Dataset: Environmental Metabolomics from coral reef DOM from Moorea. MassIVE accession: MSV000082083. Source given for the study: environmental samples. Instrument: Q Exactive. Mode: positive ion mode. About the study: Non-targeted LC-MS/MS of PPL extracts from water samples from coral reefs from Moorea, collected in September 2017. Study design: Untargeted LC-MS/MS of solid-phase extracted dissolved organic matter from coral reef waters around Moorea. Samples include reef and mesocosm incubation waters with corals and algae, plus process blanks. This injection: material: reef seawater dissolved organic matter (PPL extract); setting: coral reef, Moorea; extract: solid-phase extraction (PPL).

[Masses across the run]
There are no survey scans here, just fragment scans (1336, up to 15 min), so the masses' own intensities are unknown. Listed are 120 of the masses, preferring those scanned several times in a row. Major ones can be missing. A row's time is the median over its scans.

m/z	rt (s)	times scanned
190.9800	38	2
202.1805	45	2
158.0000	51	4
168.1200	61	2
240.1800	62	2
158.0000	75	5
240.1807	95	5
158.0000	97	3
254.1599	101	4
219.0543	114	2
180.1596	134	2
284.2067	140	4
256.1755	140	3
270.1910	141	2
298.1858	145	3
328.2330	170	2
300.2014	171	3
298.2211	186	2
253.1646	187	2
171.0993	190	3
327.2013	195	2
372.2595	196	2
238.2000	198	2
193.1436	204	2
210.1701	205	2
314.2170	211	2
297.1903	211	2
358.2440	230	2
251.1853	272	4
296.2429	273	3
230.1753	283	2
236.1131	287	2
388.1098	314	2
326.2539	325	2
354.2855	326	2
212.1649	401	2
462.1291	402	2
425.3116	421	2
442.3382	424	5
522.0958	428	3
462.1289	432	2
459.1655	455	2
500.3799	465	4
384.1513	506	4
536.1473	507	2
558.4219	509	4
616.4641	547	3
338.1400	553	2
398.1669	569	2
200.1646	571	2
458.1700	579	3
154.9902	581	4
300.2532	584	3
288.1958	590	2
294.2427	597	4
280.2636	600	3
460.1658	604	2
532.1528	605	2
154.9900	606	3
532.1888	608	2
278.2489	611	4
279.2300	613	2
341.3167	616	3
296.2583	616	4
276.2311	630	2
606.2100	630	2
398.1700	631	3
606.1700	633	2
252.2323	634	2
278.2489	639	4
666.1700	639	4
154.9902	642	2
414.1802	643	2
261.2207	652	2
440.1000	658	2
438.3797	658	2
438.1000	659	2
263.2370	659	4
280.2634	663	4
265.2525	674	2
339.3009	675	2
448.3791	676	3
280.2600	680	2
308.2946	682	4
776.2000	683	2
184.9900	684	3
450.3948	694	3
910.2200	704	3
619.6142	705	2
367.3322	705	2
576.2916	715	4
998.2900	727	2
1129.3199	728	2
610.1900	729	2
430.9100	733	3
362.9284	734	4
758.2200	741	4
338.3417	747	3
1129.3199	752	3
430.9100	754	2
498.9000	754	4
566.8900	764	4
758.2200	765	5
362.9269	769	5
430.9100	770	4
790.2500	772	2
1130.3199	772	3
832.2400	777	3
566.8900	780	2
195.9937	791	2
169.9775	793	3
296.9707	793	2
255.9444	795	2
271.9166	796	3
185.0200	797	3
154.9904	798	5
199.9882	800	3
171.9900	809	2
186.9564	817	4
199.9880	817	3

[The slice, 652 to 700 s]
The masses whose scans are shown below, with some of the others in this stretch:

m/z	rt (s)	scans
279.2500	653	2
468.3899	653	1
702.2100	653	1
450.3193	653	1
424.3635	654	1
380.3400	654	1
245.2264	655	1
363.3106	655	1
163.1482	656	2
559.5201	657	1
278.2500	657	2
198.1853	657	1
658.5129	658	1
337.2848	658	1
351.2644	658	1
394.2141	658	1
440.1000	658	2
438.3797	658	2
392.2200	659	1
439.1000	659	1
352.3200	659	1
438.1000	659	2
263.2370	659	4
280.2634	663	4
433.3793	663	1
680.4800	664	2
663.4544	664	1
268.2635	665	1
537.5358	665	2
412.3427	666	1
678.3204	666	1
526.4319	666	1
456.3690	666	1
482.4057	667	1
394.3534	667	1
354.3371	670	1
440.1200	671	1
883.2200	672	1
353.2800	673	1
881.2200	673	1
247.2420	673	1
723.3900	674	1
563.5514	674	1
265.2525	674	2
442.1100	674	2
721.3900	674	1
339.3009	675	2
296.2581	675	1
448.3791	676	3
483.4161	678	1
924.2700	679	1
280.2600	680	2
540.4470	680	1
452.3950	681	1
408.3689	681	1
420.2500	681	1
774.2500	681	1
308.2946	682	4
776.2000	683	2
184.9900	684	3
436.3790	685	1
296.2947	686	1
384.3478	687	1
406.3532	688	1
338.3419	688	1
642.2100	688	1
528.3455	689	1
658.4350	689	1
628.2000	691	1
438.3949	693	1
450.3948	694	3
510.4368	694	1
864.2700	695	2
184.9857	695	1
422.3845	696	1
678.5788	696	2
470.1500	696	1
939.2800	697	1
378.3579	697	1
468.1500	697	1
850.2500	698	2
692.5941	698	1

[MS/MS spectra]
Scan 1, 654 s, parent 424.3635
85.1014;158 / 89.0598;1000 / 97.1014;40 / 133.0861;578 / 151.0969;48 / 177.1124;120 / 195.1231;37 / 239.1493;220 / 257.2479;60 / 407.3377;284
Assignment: [M+NH4]+ of C22H46O6; probably Laureth-5, CCCCCCCCCCCCOCCOCCOCCOCCOCCO or a near isomer. Likely class: Organooxygen compounds.
Peak formulas, by exact mass: 85.1014 = C6H13+; 97.1014 = C7H13+; 151.0969 = C6H15O4+; 239.1493 = C10H23O6+; 407.3377 = C22H47O6+

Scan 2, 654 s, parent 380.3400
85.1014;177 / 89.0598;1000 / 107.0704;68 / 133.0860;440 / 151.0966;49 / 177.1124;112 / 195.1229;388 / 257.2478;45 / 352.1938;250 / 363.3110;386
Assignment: Fragments with one fitting formula: 133.0860 C6H13O3+, 107.0704 C4H11O3+, 89.0598 C4H9O2+, 85.1014 C6H13+.

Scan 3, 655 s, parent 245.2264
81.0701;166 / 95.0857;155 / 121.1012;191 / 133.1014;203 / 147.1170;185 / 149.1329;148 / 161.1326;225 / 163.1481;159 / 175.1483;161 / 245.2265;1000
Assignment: Composition C18H29+; not identified further.
Peak formulas, by exact mass: 81.0701 = C6H9+; 95.0857 = C7H11+; 121.1012 = C9H13+; 133.1014 = C10H13+; 147.1170 = C11H15+; 149.1329 = C11H17+; 161.1326 = C12H17+; 163.1481 = C12H19+; 175.1483 = C13H19+; 245.2265 = C18H29+ (precursor)

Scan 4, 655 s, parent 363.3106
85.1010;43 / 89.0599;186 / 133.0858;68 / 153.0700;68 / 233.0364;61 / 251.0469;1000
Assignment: Composition C20H43O5+; not identified further. Some main peaks are unassigned, so the spectrum may be mixed.

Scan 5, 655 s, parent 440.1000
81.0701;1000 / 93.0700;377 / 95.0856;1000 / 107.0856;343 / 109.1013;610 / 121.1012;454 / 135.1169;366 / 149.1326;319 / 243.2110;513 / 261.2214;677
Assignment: Tentative formulas, best first: C19H27BrN3O2S+, score 0.40. Fragments with one fitting formula: 149.1326 C11H17+, 135.1169 C10H15+, 121.1012 C9H13+, 109.1013 C8H13+, 107.0856 C8H11+, 95.0856 C7H11+, 93.0700 C7H9+, 81.0701 C6H9+.

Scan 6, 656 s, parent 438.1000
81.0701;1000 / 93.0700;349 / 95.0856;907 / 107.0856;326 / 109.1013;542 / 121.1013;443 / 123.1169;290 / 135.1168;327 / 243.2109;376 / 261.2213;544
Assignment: Fragments with one fitting formula: 135.1168 C10H15+, 123.1169 C9H15+, 121.1013 C9H13+, 109.1013 C8H13+, 107.0856 C8H11+, 95.0856 C7H11+, 93.0700 C7H9+, 81.0701 C6H9+.

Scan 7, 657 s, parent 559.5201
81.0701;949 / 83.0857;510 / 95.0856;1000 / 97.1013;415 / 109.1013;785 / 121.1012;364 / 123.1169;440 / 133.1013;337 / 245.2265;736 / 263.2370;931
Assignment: Composition C36H67N2O2+; not identified further.
Peak formulas, by exact mass: 81.0701 = C6H9+; 83.0857 = C6H11+; 95.0856 = C7H11+; 97.1013 = C7H13+; 109.1013 = C8H13+; 121.1012 = C9H13+; 123.1169 = C9H15+; 133.1013 = C10H13+; 245.2265 = C18H29+; 263.2370 = C18H31O+

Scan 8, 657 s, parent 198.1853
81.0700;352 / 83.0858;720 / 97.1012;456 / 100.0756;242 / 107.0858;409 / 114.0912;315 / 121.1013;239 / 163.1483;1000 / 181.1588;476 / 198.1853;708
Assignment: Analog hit: 3-hydroxylauric acid | CCCCCCCCCC(O)CC(=O)O | [M+H-H2O]+ | delta -0.9840 | +HN -O. Ion formula C12H24NO+. Suggests O replaced by NH (such as acid to amide).
Peak formulas, by exact mass: 81.0700 = C6H9+; 83.0858 = C6H11+; 97.1012 = C7H13+; 100.0756 = C5H10NO+; 107.0858 = C8H11+; 114.0912 = C6H12NO+; 121.1013 = C9H13+; 163.1483 = C12H19+; 181.1588 = C12H21O+; 198.1853 = C12H24NO+ (precursor)

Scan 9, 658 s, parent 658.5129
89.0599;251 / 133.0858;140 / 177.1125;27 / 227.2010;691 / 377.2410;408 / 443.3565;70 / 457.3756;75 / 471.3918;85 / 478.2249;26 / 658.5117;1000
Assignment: Tentative composition C33H72NO11+. A better scan would help confirm this.
Candidates for C33H68O11 [M+NH4]+, with the chance of each: C13-Alcohol-10-ethoxylate, CCCCCCCCCCCCCOCCOCCOCCOCCOCCOCCOCCOCCOCCOCCO 23%; CC(C)CCCCCCCCCCOCCOCCOCCOCCOCCOCCOCCOCCOCCOCCO 3%; other 74%
Peak formulas, by exact mass: 89.0599 = C4H9O2+; 133.0858 = C6H13O3+; 227.2010 = C14H27O2+; 658.5117 = C33H72NO11+ (precursor)

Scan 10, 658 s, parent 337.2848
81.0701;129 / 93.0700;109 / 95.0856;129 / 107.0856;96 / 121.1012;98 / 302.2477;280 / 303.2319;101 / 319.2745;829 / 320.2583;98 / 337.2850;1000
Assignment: Composition C20H37N2O2+; not identified further.
Peak formulas, by exact mass: 81.0701 = C6H9+; 93.0700 = C7H9+; 95.0856 = C7H11+; 107.0856 = C8H11+; 121.1012 = C9H13+; 302.2477 = C20H32NO+; 319.2745 = C20H35N2O+; 320.2583 = C20H34NO2+; 337.2850 = C20H37N2O2+ (precursor)

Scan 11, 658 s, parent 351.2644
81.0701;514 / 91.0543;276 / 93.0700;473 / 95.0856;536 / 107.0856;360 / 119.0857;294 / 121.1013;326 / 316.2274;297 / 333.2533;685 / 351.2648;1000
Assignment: C20H35N2O3+; most likely C20H34N2O3 as [M+H]+. No structure assigned.
Peak formulas, by exact mass: 81.0701 = C6H9+; 91.0543 = C7H7+; 93.0700 = C7H9+; 95.0856 = C7H11+; 107.0856 = C8H11+; 119.0857 = C9H11+; 121.1013 = C9H13+; 316.2274 = C20H30NO2+; 333.2533 = C20H33N2O2+; 351.2648 = C20H35N2O3+ (precursor)

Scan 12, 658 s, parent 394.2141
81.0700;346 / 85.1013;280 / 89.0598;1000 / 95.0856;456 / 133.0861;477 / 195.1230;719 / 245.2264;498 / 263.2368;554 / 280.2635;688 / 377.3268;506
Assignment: Fragments with one fitting formula: 133.0861 C6H13O3+, 95.0856 C7H11+, 89.0598 C4H9O2+, 85.1013 C6H13+, 81.0700 C6H9+.

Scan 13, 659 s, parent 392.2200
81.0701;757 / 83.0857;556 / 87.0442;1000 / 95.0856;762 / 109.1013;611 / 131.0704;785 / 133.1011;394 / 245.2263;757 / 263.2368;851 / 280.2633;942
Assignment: Fragments with one fitting formula: 133.1011 C10H13+, 131.0704 C6H11O3+, 109.1013 C8H13+, 95.0856 C7H11+, 87.0442 C4H7O2+, 83.0857 C6H11+, 81.0701 C6H9+.

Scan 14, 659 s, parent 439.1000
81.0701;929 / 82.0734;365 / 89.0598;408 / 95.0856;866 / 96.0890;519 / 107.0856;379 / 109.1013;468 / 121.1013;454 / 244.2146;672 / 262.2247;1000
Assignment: Fragments with one fitting formula: 121.1013 C9H13+, 109.1013 C8H13+, 107.0856 C8H11+, 95.0856 C7H11+, 89.0598 C4H9O2+, 81.0701 C6H9+.

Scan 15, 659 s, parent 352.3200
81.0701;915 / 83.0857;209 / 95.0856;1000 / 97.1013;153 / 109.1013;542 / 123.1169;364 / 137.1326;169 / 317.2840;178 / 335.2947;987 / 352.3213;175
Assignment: A weak lead: FA 22:3, C22H38O2, [M+NH4]+.
Peak formulas, by exact mass: 81.0701 = C6H9+; 83.0857 = C6H11+; 95.0856 = C7H11+; 97.1013 = C7H13+; 109.1013 = C8H13+; 123.1169 = C9H15+; 137.1326 = C10H17+; 317.2840 = C22H37O+; 335.2947 = C22H39O2+; 352.3213 = C22H42NO2+ (precursor)

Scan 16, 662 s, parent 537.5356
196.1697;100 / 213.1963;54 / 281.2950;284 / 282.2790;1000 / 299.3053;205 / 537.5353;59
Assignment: [M+H]+ of C34H68N2O2; a weak lead is N-[2-(hexadecanoylamino)ethyl]hexadecanamide, CCCCCCCCCCCCCCCC(=O)NCCNC(=O)CCCCCCCCCCCCCCC or something close to it. Likely class: Fatty Acyls.
Candidates for C34H68N2O2 [M+H]+, with the chance of each: N-[2-(hexadecanoylamino)ethyl]hexadecanamide, CCCCCCCCCCCCCCCC(=O)NCCNC(=O)CCCCCCCCCCCCCCC 42%; 2-hexyl-N-[2-(2-hexyldecanoylamino)ethyl]decanamide, CCCCCCCCC(CCCCCC)C(=O)NCCNC(=O)C(CCCCCC)CCCCCCCC 4%; other 54%
Peak formulas, by exact mass: 196.1697 = C12H22NO+; 213.1963 = C12H25N2O+; 281.2950 = C18H37N2+; 282.2790 = C18H36NO+; 299.3053 = C18H39N2O+; 537.5353 = C34H69N2O2+ (precursor)

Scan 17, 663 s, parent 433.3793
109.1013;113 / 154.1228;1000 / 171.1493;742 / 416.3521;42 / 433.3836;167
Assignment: Composition C27H49N2O2+; not identified further.
Peak formulas, by exact mass: 109.1013 = C8H13+; 154.1228 = C9H16NO+; 171.1493 = C9H19N2O+; 416.3521 = C27H46NO2+; 433.3836 = C27H49N2O2+ (precursor)

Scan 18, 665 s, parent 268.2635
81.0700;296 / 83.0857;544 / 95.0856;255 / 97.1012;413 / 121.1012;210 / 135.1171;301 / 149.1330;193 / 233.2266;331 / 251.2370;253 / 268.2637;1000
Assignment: Composition C17H34NO+; not identified further. May be an in-source fragment.
Peak formulas, by exact mass: 81.0700 = C6H9+; 83.0857 = C6H11+; 95.0856 = C7H11+; 97.1012 = C7H13+; 121.1012 = C9H13+; 135.1171 = C10H15+; 233.2266 = C17H29+; 251.2370 = C17H31O+; 268.2637 = C17H34NO+ (precursor)

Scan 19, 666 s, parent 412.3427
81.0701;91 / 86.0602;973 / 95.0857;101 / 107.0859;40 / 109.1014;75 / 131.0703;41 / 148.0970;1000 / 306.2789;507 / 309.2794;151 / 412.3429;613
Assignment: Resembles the [M+H]+ spectrum of FA 18:1 amide of gamma-aminobutyric acid (m/z 368.3159); the precursor differs by +C2H4O. So [M+H]+ of C24H45NO4. The link is tentative.
Peak formulas, by exact mass: 81.0701 = C6H9+; 86.0602 = C4H8NO+; 95.0857 = C7H11+; 107.0859 = C8H11+; 109.1014 = C8H13+; 131.0703 = C6H11O3+; 148.0970 = C6H14NO3+; 309.2794 = C20H37O2+; 412.3429 = C24H46NO4+ (precursor)

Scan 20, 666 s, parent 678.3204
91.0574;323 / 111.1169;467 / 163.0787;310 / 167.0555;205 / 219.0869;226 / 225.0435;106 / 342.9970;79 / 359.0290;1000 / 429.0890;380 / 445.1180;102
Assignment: Likely siloxane background ion.

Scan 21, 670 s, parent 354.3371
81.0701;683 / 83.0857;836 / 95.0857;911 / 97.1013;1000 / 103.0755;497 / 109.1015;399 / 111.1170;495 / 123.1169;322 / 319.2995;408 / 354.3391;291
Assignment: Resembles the [M+H]+ spectrum of a known compound (NCCCCCCCCCCCCCCCC(=O)C1CCCCC1, m/z 338.3417); the precursor differs by +O. Formula C22H43NO2, [M+H]+. The formula is firmer than the structure.
Peak formulas, by exact mass: 81.0701 = C6H9+; 83.0857 = C6H11+; 95.0857 = C7H11+; 97.1013 = C7H13+; 109.1015 = C8H13+; 111.1170 = C8H15+; 123.1169 = C9H15+; 319.2995 = C22H39O+; 354.3391 = C22H44NO2+ (precursor)

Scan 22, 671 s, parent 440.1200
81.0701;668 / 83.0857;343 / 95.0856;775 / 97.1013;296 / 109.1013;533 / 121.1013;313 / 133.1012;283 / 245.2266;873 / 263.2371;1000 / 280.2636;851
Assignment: Fragments with one fitting formula: 133.1012 C10H13+, 121.1013 C9H13+, 109.1013 C8H13+, 97.1013 C7H13+, 95.0856 C7H11+, 83.0857 C6H11+, 81.0701 C6H9+.

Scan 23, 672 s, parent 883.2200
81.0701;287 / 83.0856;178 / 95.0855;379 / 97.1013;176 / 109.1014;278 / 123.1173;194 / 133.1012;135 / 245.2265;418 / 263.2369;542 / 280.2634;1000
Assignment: Fragments with one fitting formula: 133.1012 C10H13+, 123.1173 C9H15+, 109.1014 C8H13+, 97.1013 C7H13+, 95.0855 C7H11+, 83.0856 C6H11+, 81.0701 C6H9+.

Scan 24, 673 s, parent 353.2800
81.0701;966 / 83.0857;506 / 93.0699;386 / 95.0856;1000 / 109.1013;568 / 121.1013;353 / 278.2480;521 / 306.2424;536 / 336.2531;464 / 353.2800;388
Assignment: Composition C20H37N2O3+; not identified further.
Peak formulas, by exact mass: 81.0701 = C6H9+; 83.0857 = C6H11+; 93.0699 = C7H9+; 95.0856 = C7H11+; 109.1013 = C8H13+; 121.1013 = C9H13+; 278.2480 = C18H32NO+; 306.2424 = C19H32NO2+; 336.2531 = C20H34NO3+; 353.2800 = C20H37N2O3+ (precursor)

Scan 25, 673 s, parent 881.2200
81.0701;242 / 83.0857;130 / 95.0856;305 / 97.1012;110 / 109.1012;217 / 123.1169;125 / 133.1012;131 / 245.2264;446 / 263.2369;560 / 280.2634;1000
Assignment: Fragments with one fitting formula: 133.1012 C10H13+, 123.1169 C9H15+, 109.1012 C8H13+, 97.1012 C7H13+, 95.0856 C7H11+, 83.0857 C6H11+, 81.0701 C6H9+.

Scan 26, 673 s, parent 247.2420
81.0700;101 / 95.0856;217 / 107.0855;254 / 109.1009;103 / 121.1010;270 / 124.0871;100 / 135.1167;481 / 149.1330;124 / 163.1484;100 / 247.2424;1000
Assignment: Composition C18H31+; not identified further. May be an in-source fragment.
Peak formulas, by exact mass: 81.0700 = C6H9+; 95.0856 = C7H11+; 107.0855 = C8H11+; 109.1009 = C8H13+; 121.1010 = C9H13+; 135.1167 = C10H15+; 149.1330 = C11H17+; 163.1484 = C12H19+; 247.2424 = C18H31+ (precursor)

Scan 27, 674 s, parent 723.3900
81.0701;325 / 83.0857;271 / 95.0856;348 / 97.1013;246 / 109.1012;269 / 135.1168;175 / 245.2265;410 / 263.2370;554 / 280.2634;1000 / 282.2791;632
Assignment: Tentative formulas, best first: C33H59N2O15+, score 0.08. Fragments with one fitting formula: 135.1168 C10H15+, 109.1012 C8H13+, 97.1013 C7H13+, 95.0856 C7H11+, 83.0857 C6H11+, 81.0701 C6H9+.

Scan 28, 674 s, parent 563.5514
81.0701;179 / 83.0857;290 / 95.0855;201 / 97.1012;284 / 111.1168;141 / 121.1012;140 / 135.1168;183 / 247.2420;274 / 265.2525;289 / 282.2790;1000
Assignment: Composition C36H71N2O2+; not identified further. Likely class: Fatty Acyls.
Peak formulas, by exact mass: 81.0701 = C6H9+; 83.0857 = C6H11+; 95.0855 = C7H11+; 97.1012 = C7H13+; 111.1168 = C8H15+; 121.1012 = C9H13+; 135.1168 = C10H15+; 247.2420 = C18H31+; 265.2525 = C18H33O+; 282.2790 = C18H36NO+

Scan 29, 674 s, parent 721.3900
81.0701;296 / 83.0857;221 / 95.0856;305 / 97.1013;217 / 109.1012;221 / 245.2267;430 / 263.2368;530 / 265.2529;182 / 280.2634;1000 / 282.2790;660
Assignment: Tentative formulas, best first: C37H57N2O12+, score 0.11. Fragments with one fitting formula: 109.1012 C8H13+, 97.1013 C7H13+, 95.0856 C7H11+, 83.0857 C6H11+, 81.0701 C6H9+.

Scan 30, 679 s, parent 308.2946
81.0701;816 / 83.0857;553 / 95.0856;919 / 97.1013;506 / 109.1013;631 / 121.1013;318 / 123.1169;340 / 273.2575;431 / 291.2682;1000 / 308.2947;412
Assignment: Composition C20H38NO+; not identified further.
Peak formulas, by exact mass: 81.0701 = C6H9+; 83.0857 = C6H11+; 95.0856 = C7H11+; 97.1013 = C7H13+; 109.1013 = C8H13+; 121.1013 = C9H13+; 123.1169 = C9H15+; 273.2575 = C20H33+; 291.2682 = C20H35O+; 308.2947 = C20H38NO+ (precursor)

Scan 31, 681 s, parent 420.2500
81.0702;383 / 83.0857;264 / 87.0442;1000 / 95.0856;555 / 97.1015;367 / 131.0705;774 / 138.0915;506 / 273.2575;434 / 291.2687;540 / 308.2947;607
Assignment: Fragments with one fitting formula: 138.0915 C8H12NO+, 131.0705 C6H11O3+, 97.1015 C7H13+, 95.0856 C7H11+, 87.0442 C4H7O2+, 83.0857 C6H11+, 81.0702 C6H9+.

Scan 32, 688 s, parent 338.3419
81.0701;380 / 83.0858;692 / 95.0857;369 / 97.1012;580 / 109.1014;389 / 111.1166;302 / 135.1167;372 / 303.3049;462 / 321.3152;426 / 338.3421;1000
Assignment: Composition C22H44NO+; not identified further. Likely class: Fatty Acyls.
Peak formulas, by exact mass: 81.0701 = C6H9+; 83.0858 = C6H11+; 95.0857 = C7H11+; 97.1012 = C7H13+; 109.1014 = C8H13+; 111.1166 = C8H15+; 135.1167 = C10H15+; 303.3049 = C22H39+; 321.3152 = C22H41O+; 338.3421 = C22H44NO+ (precursor)

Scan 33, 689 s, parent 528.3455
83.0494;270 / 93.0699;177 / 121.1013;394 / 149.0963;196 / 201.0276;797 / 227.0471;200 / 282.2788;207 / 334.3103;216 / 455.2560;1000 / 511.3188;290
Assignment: Tentative formulas, best first: C28H51NO6P+, score 0.61. Assuming C28H51NO6P+: peaks explained: 511.3188 C28H48O6P+, 455.2560 C24H40O6P+, 334.3103 C22H40NO+, 282.2788 C18H36NO+, 227.0471 C10H12O4P+, 149.0963 C10H13O+, 121.1013 C9H13+, 93.0699 C7H9+, 83.0494 C5H7O+. Neutral losses: NH3 to 511.3188.

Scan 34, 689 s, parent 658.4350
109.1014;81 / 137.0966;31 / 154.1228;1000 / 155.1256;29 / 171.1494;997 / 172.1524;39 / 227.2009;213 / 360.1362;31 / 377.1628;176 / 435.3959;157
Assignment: Fragments with one fitting formula: 171.1494 C9H19N2O+, 154.1228 C9H16NO+, 109.1014 C8H13+.

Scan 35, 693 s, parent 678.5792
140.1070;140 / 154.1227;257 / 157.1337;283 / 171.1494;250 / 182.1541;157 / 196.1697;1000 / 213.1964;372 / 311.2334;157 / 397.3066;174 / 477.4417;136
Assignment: Tentative formulas, best first: C40H76N3O5+, score 0.13. Fragments with one fitting formula: 171.1494 C9H19N2O+, 157.1337 C8H17N2O+, 154.1227 C9H16NO+, 140.1070 C8H14NO+.

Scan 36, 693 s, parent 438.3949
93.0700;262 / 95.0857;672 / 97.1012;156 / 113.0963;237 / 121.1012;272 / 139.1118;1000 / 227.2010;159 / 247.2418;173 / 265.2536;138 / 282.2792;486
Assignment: Tentative composition C27H52NO3+.
Peak formulas, by exact mass: 93.0700 = C7H9+; 95.0857 = C7H11+; 97.1012 = C7H13+; 113.0963 = C7H13O+; 121.1012 = C9H13+; 139.1118 = C9H15O+; 227.2010 = C14H27O2+; 247.2418 = C18H31+; 265.2536 = C18H33O+; 282.2792 = C18H36NO+

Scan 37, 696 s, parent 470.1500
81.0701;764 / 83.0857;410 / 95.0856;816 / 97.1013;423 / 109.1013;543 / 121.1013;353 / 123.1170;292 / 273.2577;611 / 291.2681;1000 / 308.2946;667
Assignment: Fragments with one fitting formula: 123.1170 C9H15+, 121.1013 C9H13+, 109.1013 C8H13+, 97.1013 C7H13+, 95.0856 C7H11+, 83.0857 C6H11+, 81.0701 C6H9+.

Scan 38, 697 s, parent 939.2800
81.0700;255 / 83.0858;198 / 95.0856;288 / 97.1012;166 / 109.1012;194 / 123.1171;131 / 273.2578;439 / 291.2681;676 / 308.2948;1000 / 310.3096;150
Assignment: Fragments with one fitting formula: 123.1171 C9H15+, 109.1012 C8H13+, 97.1012 C7H13+, 95.0856 C7H11+, 83.0858 C6H11+, 81.0700 C6H9+.

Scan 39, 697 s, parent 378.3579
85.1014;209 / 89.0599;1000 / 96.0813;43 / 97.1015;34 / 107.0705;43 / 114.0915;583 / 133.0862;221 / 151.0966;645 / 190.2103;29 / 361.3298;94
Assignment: Composition C21H48NO4+; not identified further. Likely class: Organooxygen compounds.
Peak formulas, by exact mass: 85.1014 = C6H13+; 107.0705 = C4H11O3+; 151.0966 = C6H15O4+

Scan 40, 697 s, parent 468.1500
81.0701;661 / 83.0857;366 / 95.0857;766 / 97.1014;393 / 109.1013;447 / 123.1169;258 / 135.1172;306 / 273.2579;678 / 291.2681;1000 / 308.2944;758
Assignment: Fragments with one fitting formula: 135.1172 C10H15+, 123.1169 C9H15+, 109.1013 C8H13+, 97.1014 C7H13+, 95.0857 C7H11+, 83.0857 C6H11+, 81.0701 C6H9+.

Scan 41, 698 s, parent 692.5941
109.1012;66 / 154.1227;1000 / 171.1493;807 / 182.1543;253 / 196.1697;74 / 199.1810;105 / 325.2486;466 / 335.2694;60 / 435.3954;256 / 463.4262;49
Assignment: Tentative formulas, best first: C41H78N3O5+, score 0.34. Fragments with one fitting formula: 171.1493 C9H19N2O+, 154.1227 C9H16NO+, 109.1012 C8H13+.

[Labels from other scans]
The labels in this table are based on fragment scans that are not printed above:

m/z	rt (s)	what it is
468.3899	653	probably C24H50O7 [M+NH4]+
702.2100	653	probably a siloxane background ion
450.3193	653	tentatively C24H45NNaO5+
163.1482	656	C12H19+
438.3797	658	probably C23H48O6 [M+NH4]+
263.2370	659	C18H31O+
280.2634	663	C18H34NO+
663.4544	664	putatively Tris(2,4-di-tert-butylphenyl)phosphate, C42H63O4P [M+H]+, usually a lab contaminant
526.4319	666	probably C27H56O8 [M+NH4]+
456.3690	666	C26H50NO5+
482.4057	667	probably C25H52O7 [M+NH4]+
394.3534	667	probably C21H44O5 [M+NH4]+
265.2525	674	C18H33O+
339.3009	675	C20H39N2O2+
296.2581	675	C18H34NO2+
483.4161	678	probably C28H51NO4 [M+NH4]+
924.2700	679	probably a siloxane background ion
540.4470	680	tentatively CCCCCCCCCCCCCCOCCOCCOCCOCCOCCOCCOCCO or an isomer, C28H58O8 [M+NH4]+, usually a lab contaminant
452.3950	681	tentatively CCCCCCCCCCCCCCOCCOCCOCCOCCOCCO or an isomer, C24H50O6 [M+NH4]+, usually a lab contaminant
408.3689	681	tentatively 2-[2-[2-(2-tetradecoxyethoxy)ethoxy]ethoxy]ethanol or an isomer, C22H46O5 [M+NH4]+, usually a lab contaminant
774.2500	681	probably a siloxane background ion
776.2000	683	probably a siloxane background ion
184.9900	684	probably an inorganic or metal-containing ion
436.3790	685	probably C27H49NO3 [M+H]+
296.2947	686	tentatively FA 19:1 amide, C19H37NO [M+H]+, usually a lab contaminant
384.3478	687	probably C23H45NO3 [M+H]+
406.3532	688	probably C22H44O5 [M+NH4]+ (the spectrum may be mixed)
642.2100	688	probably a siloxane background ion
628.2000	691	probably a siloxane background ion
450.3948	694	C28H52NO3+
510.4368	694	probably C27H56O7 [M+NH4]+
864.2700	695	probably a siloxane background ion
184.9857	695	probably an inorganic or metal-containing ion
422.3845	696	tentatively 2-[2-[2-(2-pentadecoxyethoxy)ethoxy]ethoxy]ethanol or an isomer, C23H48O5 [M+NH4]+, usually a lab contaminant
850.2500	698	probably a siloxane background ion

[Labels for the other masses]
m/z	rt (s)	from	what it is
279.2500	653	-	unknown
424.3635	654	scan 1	likely Laureth-5 or an isomer, C22H46O6 [M+NH4]+, usually a lab contaminant
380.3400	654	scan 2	unknown
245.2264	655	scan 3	C18H29+
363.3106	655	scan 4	probably C20H43O5+ (the spectrum may be mixed)
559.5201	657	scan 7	C36H67N2O2+
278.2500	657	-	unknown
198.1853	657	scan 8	C12H24NO+
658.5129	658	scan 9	tentatively C33H72NO11+
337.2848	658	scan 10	C20H37N2O2+
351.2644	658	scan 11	probably C20H34N2O3 [M+H]+
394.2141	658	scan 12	unknown
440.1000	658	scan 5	unknown
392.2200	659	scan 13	unknown
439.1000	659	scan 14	unknown
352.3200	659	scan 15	tentatively FA 22:3, C22H38O2 [M+NH4]+
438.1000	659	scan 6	unknown
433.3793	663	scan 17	C27H49N2O2+
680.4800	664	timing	probably [M+NH4]+ of the molecule that gives 663.4544 (putatively Tris(2,4-di-tert-butylphenyl)phosphate), usually a lab contaminant
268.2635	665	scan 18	C17H34NO+
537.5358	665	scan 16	tentatively N-[2-(hexadecanoylamino)ethyl]hexadecanamide or an isomer, C34H68N2O2 [M+H]+, usually a lab contaminant
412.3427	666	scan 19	probably C24H45NO4 [M+H]+
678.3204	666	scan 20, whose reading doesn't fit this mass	unknown
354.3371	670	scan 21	probably C22H43NO2 [M+H]+
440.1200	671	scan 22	unknown
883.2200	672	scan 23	unknown
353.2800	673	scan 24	C20H37N2O3+
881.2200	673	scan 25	unknown
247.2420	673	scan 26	C18H31+
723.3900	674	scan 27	unknown
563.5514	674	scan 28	C36H71N2O2+
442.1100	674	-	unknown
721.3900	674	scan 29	unknown
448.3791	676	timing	probably [M+H-H2O]+ of the molecule that gives 483.4161 (C28H51NO4)
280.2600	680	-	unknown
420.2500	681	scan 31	unknown
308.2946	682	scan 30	C20H38NO+
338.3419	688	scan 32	C22H44NO+
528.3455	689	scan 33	unknown
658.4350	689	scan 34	unknown
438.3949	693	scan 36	tentatively C27H52NO3+
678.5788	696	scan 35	unknown
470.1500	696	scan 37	unknown
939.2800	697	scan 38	unknown
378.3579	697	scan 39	C21H48NO4+
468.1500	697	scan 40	unknown
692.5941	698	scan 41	unknown

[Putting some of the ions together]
- At 664 s, 2 masses probably come from one molecule, putatively Tris(2,4-di-tert-butylphenyl)phosphate (C42H63O4P), usually a lab contaminant: 663.4544 [M+H]+ and 680.4800 [M+NH4]+.
- At 678 s, 2 masses probably come from one molecule, C28H51NO4: 483.4161 [M+NH4]+ and 448.3791 [M+H-H2O]+.